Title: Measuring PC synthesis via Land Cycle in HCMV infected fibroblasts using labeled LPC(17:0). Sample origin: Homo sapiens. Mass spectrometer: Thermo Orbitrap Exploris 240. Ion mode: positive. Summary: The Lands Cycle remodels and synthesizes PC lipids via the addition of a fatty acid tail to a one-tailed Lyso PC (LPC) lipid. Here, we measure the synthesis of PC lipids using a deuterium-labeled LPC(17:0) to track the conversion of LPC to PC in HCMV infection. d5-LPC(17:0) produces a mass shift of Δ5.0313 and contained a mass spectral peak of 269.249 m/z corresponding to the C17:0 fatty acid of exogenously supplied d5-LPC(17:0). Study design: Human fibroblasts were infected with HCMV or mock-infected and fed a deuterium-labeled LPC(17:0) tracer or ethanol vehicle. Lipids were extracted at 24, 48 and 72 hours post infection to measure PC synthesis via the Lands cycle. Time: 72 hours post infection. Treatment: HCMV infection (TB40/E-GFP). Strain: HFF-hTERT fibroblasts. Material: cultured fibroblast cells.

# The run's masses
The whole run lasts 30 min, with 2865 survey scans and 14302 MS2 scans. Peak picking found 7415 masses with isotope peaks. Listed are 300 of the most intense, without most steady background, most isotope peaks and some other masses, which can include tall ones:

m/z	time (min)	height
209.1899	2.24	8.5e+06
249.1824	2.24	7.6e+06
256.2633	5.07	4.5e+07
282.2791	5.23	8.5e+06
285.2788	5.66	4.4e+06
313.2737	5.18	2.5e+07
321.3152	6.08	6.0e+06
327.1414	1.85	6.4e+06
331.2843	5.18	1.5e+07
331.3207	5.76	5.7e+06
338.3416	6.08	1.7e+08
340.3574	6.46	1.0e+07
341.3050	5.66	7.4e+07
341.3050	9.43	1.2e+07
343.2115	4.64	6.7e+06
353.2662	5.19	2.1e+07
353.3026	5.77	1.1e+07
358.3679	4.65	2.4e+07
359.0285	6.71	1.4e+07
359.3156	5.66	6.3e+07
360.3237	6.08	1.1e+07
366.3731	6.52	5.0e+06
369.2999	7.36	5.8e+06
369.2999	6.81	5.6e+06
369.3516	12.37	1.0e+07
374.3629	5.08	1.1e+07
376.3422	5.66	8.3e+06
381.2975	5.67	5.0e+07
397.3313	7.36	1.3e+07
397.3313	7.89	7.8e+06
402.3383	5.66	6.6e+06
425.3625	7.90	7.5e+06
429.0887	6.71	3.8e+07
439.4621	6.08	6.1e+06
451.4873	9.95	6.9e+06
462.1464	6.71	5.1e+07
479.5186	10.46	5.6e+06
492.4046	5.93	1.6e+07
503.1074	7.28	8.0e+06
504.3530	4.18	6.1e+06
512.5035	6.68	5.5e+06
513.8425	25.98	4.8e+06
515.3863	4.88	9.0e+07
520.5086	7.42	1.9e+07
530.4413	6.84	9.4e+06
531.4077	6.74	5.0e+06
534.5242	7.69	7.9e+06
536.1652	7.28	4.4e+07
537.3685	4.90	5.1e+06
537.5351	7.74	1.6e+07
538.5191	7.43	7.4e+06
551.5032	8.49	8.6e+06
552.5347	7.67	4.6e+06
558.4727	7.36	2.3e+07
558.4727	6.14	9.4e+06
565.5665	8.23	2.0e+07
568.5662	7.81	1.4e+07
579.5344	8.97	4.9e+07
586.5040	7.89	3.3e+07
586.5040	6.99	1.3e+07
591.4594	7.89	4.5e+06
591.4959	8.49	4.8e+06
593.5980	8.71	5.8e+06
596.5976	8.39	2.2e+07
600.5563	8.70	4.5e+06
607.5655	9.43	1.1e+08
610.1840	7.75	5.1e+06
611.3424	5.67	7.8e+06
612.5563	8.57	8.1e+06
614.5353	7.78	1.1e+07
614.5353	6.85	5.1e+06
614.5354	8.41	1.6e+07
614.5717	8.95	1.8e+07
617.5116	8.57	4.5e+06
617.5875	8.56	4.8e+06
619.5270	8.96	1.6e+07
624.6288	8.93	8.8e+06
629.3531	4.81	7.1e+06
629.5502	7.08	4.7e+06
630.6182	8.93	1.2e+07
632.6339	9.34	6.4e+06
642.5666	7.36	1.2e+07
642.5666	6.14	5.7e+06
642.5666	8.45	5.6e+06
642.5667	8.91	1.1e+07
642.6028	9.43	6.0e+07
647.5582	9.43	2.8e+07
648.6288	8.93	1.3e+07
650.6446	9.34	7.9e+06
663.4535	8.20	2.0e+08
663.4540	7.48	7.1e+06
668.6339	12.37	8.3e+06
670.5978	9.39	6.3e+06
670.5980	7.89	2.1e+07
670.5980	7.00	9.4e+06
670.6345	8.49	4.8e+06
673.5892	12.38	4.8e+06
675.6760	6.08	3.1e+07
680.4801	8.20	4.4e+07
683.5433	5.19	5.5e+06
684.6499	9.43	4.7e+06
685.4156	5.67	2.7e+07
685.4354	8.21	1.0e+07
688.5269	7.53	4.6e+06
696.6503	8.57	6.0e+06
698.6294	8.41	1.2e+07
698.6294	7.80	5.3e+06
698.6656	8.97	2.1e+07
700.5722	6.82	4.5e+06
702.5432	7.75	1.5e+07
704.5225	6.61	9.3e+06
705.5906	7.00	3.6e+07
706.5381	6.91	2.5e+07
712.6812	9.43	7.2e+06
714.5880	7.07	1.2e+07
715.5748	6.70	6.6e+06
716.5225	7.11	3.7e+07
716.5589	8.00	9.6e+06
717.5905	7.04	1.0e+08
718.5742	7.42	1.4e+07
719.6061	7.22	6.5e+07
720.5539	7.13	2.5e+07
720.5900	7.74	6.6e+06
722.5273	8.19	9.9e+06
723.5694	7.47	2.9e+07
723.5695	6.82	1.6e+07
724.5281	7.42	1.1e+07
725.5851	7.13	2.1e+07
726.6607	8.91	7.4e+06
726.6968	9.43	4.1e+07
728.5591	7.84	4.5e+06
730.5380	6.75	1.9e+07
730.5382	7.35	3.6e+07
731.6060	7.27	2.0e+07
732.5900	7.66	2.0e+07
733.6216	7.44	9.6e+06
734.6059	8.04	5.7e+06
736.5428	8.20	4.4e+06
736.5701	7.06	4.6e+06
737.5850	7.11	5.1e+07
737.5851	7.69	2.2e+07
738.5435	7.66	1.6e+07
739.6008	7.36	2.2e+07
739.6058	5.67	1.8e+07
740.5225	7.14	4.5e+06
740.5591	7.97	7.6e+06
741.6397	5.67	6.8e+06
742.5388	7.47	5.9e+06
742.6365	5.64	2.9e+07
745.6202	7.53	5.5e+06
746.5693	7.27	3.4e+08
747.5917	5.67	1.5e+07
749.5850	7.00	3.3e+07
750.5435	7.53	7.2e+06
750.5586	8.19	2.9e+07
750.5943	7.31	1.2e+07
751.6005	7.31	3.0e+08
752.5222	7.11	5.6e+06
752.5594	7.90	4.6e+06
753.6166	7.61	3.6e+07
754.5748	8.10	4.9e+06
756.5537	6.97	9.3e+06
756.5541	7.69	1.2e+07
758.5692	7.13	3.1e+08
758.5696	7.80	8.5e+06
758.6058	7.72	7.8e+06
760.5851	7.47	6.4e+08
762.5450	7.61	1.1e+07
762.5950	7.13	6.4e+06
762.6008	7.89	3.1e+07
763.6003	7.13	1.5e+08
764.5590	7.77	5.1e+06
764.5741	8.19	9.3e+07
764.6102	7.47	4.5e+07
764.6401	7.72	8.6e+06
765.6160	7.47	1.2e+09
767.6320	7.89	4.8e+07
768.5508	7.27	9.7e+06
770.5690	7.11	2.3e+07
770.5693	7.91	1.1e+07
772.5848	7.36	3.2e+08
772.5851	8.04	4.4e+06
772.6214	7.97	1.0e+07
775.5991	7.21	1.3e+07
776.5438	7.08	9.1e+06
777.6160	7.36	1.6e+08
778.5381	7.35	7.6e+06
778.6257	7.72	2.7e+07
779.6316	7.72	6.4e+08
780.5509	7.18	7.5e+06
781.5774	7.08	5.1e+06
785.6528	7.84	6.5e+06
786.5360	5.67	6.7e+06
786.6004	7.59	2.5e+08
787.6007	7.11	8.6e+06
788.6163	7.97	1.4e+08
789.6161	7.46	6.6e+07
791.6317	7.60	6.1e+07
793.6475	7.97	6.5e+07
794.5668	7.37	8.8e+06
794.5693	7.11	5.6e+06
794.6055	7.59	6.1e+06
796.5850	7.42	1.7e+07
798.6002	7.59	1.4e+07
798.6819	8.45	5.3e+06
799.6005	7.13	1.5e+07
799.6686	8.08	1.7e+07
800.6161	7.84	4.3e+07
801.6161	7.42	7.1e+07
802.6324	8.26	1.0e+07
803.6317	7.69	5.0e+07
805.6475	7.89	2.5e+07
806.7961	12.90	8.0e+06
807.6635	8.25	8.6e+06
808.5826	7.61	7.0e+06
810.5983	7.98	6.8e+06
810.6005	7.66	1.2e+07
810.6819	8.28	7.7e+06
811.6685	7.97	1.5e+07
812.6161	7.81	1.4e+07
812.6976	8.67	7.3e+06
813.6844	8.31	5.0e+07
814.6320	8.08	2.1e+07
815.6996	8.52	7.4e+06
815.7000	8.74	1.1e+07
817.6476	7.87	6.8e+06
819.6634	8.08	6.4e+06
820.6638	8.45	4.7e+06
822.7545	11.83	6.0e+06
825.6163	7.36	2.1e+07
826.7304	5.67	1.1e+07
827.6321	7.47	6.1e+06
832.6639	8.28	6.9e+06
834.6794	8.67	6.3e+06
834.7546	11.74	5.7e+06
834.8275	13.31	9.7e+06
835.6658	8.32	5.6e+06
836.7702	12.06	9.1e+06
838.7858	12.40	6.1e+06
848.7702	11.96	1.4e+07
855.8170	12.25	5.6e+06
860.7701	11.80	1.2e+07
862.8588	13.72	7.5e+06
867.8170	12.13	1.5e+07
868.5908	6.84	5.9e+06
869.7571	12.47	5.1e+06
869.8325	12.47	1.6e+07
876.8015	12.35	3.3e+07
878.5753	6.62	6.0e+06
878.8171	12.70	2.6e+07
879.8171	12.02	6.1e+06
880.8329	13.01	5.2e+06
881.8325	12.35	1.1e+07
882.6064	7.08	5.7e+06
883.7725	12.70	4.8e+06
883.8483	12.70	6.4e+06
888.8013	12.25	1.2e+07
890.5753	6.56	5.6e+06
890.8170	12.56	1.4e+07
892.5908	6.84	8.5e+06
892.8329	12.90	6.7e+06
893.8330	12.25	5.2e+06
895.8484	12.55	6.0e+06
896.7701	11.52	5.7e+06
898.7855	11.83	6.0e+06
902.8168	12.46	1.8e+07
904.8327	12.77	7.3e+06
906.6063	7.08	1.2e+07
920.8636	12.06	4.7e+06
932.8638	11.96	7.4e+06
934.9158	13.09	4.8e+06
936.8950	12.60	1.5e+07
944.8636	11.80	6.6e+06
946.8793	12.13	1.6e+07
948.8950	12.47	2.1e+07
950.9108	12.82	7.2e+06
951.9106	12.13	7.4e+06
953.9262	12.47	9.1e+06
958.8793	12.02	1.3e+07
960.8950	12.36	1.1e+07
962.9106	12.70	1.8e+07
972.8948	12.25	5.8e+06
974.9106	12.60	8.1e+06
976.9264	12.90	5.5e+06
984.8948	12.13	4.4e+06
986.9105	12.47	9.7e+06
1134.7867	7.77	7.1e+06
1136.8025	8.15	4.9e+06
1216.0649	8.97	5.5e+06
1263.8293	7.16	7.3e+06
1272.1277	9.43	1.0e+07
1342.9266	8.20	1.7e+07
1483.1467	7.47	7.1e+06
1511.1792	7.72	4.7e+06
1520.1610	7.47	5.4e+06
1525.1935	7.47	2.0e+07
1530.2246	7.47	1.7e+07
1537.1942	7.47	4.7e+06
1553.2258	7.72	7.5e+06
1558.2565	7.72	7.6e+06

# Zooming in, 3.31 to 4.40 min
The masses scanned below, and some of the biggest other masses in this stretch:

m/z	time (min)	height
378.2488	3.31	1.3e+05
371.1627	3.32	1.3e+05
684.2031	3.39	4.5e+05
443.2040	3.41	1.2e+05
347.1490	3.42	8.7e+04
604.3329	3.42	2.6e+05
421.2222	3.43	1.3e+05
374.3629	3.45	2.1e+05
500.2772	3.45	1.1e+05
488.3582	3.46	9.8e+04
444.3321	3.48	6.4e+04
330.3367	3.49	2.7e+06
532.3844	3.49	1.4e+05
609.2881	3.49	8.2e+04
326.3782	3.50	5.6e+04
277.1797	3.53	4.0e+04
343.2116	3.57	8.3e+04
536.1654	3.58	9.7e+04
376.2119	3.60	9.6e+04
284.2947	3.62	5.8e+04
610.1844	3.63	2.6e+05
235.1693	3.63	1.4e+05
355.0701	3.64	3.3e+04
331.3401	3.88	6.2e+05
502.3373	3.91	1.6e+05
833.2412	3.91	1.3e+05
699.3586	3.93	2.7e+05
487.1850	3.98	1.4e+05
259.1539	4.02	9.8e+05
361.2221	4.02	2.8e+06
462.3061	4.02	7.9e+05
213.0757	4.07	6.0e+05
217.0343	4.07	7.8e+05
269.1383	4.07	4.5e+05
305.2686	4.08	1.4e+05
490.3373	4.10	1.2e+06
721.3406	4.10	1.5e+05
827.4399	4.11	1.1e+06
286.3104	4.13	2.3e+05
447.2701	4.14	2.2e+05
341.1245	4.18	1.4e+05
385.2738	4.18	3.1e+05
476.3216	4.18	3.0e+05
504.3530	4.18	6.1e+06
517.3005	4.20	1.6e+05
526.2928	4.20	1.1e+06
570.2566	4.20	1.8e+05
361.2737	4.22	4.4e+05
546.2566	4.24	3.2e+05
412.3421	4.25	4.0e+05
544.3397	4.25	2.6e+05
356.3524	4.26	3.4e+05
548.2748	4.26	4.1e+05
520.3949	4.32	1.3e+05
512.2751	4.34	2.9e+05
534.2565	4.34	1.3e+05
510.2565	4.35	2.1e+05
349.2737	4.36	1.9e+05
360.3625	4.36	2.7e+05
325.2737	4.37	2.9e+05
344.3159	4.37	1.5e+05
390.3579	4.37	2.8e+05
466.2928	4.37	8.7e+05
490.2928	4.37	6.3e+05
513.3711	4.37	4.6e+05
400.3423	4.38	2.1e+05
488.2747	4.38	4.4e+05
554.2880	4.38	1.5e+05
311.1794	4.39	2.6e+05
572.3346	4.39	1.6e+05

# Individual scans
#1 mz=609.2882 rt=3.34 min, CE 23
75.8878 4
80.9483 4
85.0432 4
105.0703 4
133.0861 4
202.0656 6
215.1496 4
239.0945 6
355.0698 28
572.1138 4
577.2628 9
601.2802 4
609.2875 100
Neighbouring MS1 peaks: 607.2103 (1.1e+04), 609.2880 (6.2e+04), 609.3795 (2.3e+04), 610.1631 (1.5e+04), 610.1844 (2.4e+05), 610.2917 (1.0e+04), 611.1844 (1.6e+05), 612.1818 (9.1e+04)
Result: Precursor loses CH4O to 577.2628. Formula: undetermined. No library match.

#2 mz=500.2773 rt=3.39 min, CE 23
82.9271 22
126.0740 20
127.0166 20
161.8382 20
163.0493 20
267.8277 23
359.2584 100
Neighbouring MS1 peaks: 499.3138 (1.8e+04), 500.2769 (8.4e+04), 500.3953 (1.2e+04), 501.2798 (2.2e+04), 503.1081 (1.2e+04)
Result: Lipid: LPE 20:5 (C25H42NO7P, [M+H]+).
Fragment ions: 359.2584: C23H35O3+

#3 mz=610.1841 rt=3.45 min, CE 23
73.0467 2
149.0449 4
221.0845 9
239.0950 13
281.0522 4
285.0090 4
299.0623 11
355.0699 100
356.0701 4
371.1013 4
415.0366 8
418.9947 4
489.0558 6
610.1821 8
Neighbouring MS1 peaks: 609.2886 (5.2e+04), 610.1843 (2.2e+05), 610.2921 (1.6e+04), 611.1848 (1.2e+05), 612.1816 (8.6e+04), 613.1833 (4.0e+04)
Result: Reads as siloxane background ion.

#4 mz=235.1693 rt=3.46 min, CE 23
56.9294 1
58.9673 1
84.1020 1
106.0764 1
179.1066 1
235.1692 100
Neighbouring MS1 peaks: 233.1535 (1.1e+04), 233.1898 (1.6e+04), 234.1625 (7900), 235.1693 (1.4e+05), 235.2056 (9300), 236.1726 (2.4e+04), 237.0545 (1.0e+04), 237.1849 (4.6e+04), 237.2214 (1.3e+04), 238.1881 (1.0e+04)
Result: Best ion formula, uncertain: C15H23O2+.

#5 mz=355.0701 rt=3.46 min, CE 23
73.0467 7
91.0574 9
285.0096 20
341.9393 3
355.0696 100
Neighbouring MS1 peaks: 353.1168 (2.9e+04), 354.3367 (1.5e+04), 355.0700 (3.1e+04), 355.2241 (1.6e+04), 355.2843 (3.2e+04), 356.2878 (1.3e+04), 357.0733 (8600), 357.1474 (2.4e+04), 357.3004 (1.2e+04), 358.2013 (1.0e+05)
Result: Reads as siloxane background ion. The spectrum may be mixed.

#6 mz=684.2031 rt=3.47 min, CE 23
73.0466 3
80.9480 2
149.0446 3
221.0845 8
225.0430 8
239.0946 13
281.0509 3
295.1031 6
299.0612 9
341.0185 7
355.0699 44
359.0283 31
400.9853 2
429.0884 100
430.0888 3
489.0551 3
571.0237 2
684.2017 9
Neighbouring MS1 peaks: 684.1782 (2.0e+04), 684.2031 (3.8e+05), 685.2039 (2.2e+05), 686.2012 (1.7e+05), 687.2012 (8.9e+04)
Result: Reads as siloxane background ion.

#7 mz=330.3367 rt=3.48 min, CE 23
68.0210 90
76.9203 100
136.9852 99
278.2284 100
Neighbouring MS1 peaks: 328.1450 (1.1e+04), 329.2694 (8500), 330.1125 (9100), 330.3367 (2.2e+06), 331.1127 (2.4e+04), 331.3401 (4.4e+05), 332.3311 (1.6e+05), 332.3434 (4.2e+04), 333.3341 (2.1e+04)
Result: Best ion formula, uncertain: C20H44NO2+. Much of the strong signal is not assigned to this ion.

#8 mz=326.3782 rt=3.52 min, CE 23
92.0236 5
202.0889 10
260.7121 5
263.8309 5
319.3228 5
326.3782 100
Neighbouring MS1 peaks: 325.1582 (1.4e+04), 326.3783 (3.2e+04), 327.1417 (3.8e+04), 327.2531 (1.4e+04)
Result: Best ion formula, uncertain: C22H48N+.

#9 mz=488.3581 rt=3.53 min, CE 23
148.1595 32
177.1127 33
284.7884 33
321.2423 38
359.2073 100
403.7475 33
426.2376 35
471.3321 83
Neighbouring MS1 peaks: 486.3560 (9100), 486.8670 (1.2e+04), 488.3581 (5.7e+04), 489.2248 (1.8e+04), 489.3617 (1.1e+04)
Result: Best ion formula, uncertain: C26H50NO7+.
Fragment ions: 359.2073: C18H31O7+; 471.3321: C26H47O7+

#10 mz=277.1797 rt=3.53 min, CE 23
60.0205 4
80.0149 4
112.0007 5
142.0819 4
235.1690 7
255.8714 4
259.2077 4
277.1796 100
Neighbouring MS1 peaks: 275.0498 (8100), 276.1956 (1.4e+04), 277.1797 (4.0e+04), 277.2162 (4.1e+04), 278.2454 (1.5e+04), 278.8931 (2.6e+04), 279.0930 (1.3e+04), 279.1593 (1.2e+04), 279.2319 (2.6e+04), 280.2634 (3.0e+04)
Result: Best ion formula, uncertain: C17H25O3+. A better scan would help confirm this. The spectrum may be mixed.

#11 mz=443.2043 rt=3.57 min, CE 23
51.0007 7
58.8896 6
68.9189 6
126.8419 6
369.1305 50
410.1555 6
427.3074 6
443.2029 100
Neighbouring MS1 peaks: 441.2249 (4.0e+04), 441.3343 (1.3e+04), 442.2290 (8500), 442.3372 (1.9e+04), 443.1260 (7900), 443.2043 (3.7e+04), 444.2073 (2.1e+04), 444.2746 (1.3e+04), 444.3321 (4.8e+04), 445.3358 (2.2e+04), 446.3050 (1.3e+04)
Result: Formula: undetermined. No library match.

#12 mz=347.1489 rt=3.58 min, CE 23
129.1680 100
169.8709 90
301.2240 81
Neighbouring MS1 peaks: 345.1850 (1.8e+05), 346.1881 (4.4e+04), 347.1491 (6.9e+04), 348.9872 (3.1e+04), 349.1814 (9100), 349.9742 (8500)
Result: Best ion formula, uncertain: C19H23O6+. A better scan would help confirm this. Much of the strong signal is not assigned to this ion.

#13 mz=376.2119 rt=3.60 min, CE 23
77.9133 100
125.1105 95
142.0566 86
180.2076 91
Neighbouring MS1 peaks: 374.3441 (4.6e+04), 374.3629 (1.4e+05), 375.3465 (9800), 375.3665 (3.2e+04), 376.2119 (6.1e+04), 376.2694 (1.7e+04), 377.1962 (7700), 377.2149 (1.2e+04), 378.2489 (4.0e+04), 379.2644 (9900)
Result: Best ion formula, uncertain: C21H30NO5+. This ion alone may not settle the call. Much of the strong signal is not assigned to this ion.

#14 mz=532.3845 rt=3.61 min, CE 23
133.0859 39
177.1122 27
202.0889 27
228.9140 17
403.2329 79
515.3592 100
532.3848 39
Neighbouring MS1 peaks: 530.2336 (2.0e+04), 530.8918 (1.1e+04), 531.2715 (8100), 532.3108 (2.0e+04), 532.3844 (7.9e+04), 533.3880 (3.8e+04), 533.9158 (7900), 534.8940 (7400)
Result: Best ion formula, uncertain: C28H54NO8+.
Fragment ions: 403.2329: C20H35O8+; 515.3592: C28H51O8+; 532.3848: C28H54NO8+ (precursor)

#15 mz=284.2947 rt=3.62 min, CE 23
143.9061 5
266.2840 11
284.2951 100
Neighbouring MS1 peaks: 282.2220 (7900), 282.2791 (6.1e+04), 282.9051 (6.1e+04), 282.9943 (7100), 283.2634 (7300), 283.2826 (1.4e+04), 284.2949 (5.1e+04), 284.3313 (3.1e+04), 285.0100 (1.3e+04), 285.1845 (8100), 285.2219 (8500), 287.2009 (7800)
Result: Ion formula C18H38NO+; adduct and structure open. A better scan would help confirm this.
Fragment ions: 266.2840: C18H36N+; 284.2951: C18H38NO+ (precursor)

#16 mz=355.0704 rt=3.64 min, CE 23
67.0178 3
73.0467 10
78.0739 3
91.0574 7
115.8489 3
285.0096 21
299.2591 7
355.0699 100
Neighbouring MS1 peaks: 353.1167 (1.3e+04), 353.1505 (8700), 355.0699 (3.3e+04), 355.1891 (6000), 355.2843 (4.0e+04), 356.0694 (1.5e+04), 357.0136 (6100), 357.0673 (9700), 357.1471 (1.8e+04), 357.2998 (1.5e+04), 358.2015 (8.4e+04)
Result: Reads as siloxane background ion. The spectrum may be mixed.

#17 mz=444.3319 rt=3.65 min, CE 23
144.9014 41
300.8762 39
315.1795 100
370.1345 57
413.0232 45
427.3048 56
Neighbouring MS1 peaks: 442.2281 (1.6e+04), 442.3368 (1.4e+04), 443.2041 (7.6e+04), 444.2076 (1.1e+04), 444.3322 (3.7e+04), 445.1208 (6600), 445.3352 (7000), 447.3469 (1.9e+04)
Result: Best ion formula, uncertain: C24H46NO6+.

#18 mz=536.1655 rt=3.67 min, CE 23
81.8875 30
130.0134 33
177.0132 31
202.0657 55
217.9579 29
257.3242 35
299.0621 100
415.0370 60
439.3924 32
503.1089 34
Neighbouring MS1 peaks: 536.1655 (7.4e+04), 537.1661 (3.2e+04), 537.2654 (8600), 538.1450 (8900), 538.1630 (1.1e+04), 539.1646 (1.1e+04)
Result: Reads as siloxane background ion. A better scan would help confirm this.

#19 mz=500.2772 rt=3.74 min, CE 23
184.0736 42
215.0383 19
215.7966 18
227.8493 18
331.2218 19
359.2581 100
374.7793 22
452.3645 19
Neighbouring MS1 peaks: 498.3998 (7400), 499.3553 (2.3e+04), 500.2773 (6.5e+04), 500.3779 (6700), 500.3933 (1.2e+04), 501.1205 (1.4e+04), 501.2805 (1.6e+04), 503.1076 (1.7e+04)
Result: Best ion formula, uncertain: C25H43NO7P+.
Fragment ions: 184.0736: C5H15NO4P+; 359.2581: C23H35O3+

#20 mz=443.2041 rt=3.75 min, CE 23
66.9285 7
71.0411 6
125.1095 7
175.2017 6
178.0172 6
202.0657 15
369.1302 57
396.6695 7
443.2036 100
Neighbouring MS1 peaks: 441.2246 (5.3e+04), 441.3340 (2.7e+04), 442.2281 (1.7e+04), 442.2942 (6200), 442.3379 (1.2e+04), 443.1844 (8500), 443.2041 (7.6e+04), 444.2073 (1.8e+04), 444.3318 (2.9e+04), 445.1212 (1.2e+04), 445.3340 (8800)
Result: Best ion formula, uncertain: C23H32NaO7+. A better scan would help confirm this.
Fragment ions: 369.1302: C19H22NaO6+; 443.2036: C23H32NaO7+ (precursor)
Structure candidates for C23H32O7 [M+Na]+, most likely first: CC(C)COC(=O)C1C(=O)CC(C)(O)C(C(=O)OCC(C)C)C1c1ccc(O)cc1 (0.13); CC(C)COC(=O)C1C(=O)CC(C)(O)C(C(=O)OCC(C)C)C1c1cccc(O)c1 (0.04); other (0.83)

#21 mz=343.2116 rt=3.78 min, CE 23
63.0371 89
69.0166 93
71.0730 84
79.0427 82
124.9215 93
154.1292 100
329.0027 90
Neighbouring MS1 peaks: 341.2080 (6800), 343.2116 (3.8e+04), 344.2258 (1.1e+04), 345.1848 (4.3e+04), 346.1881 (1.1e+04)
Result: Best ion formula, uncertain: C18H31O6+. This ion alone may not settle the call. Much of the strong signal is not assigned to this ion.

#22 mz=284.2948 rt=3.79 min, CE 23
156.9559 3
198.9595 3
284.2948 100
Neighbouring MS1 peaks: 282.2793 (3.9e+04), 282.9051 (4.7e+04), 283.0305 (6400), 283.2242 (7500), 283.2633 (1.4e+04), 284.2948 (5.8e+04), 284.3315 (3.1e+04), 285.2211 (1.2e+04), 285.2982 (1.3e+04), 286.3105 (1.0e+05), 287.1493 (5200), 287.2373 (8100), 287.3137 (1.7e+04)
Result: Ion formula C18H38NO+; adduct and structure open. A better scan would help confirm this.

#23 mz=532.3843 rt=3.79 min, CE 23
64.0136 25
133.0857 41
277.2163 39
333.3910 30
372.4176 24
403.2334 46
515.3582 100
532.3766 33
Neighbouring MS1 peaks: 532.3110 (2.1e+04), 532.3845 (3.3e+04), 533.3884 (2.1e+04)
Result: Tentatively CC(C)(C)CC(C)(C)c1ccc(OCCOCCOCCOCCOCCOCCOCCO)cc1 (C28H50O8, [M+NH4]+).
Fragment ions: 277.2163: C18H29O2+; 403.2334: C20H35O8+; 515.3582: C28H51O8+
Structure candidates for C28H50O8 [M+NH4]+, most likely first: CC(C)(C)CC(C)(C)c1ccc(OCCOCCOCCOCCOCCOCCOCCO)cc1 (0.69); CCCCCC(C)(C)c1ccc(OCCOCCOCCOCCOCCOCCOCCO)cc1 (0.05); other (0.26)

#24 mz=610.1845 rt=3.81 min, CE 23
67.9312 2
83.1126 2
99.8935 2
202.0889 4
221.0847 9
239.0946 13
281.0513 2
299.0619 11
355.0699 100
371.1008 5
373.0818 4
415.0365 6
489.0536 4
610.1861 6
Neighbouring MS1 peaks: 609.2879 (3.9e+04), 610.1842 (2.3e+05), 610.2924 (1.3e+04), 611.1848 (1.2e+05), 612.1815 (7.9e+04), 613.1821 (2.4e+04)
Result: Reads as siloxane background ion.

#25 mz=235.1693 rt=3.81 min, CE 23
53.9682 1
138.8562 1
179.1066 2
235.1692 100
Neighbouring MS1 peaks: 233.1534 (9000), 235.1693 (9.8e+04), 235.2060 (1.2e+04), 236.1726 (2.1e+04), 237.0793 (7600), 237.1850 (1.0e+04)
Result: Best ion formula, uncertain: C15H23O2+.

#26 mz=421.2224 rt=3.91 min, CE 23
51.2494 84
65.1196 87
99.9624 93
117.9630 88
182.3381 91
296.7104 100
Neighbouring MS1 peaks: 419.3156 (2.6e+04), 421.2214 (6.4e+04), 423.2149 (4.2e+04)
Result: Best ion formula, uncertain: C23H33O7+. This ion alone may not settle the call. Much of the strong signal is not assigned to this ion.

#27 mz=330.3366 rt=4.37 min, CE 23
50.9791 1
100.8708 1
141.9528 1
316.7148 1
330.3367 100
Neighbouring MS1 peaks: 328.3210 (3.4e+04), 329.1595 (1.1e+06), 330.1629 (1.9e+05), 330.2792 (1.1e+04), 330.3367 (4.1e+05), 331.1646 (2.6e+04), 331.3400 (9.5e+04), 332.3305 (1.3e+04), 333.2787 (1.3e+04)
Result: Best ion formula, uncertain: C20H44NO2+.

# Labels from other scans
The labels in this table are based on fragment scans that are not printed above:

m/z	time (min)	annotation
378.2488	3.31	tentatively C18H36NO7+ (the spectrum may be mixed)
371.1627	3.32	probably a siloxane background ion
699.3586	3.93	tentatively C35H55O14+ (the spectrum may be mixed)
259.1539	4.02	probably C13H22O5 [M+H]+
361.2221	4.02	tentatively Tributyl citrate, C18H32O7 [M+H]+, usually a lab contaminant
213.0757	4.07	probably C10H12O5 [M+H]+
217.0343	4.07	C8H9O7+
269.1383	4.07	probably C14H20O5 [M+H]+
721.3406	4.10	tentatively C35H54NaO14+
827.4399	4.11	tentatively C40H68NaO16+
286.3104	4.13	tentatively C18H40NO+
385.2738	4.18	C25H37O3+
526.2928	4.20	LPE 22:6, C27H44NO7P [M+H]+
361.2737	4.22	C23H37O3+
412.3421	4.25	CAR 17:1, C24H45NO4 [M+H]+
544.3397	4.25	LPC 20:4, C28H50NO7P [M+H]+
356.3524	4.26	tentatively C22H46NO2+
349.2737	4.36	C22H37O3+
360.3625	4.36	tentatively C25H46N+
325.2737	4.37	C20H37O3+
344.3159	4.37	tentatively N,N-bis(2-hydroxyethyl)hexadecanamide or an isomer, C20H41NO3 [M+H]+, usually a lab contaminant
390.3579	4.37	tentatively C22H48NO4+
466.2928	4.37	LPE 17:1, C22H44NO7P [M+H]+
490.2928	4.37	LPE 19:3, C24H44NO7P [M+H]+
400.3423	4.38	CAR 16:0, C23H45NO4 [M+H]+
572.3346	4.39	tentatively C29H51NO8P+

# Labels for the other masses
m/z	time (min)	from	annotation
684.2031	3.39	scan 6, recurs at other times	probably a siloxane background ion (perhaps background, or a peak's tail)
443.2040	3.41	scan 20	tentatively C23H32NaO7+
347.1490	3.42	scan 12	tentatively C19H23O6+ (the spectrum may be mixed)
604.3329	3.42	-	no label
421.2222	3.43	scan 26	tentatively C23H33O7+ (the spectrum may be mixed)
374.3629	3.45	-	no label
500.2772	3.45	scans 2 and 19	LPE 20:5, C25H42NO7P [M+H]+
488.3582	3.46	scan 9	tentatively C26H50NO7+
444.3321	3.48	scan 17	tentatively C24H46NO6+
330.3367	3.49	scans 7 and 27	tentatively C20H44NO2+ (the spectrum may be mixed)
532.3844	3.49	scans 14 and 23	tentatively CC(C)(C)CC(C)(C)c1ccc(OCCOCCOCCOCCOCCOCCOCCO)cc1, C28H50O8 [M+NH4]+, usually a lab contaminant
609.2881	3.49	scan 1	no label
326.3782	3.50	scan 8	tentatively C22H48N+
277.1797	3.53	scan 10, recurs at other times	tentatively C17H25O3+ (the spectrum may be mixed) (perhaps background, or a peak's tail)
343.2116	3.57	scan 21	tentatively C18H31O6+ (the spectrum may be mixed)
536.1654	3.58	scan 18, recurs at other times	probably a siloxane background ion (perhaps background, or a peak's tail)
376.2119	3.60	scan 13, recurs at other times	tentatively C21H30NO5+ (the spectrum may be mixed) (perhaps background, or a peak's tail)
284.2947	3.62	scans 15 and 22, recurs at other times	probably C18H38NO+ (perhaps background, or a peak's tail)
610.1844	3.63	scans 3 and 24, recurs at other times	probably a siloxane background ion (perhaps background, or a peak's tail)
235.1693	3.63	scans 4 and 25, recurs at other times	tentatively C15H23O2+ (perhaps background, or a peak's tail)
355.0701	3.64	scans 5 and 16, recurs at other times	probably a siloxane background ion (perhaps background, or a peak's tail)
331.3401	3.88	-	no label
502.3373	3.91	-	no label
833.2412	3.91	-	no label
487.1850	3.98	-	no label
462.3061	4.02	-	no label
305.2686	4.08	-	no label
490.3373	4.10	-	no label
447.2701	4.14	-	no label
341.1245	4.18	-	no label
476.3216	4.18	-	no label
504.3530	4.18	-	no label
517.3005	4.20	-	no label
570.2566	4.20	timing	probably [M+2Na-H]+ of the molecule that gives 526.2928 (LPE 22:6)
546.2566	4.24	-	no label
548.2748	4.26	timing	probably [M+Na]+ of the molecule that gives 526.2928 (LPE 22:6)
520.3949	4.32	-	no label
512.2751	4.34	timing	probably [M+Na]+ of the molecule that gives 490.2928 (LPE 19:3)
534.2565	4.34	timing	probably [M+2Na-H]+ of the molecule that gives 490.2928 (LPE 19:3)
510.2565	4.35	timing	probably [M+2Na-H]+ of the molecule that gives 466.2928 (LPE 17:1)
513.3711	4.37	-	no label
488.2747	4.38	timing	probably [M+Na]+ of the molecule that gives 466.2928 (LPE 17:1)
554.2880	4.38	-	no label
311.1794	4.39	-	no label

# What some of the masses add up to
- At 4.20 min, 3 masses probably come from one molecule, LPE 22:6 (C27H44NO7P): 526.2928 [M+H]+, 548.2748 [M+Na]+ and 570.2566 [M+2Na-H]+.
- At 4.37 min, 3 masses probably come from one molecule, LPE 17:1 (C22H44NO7P): 466.2928 [M+H]+, 488.2747 [M+Na]+ and 510.2565 [M+2Na-H]+.
- At 4.37 min, 3 masses probably come from one molecule, LPE 19:3 (C24H44NO7P): 490.2928 [M+H]+, 512.2751 [M+Na]+ and 534.2565 [M+2Na-H]+.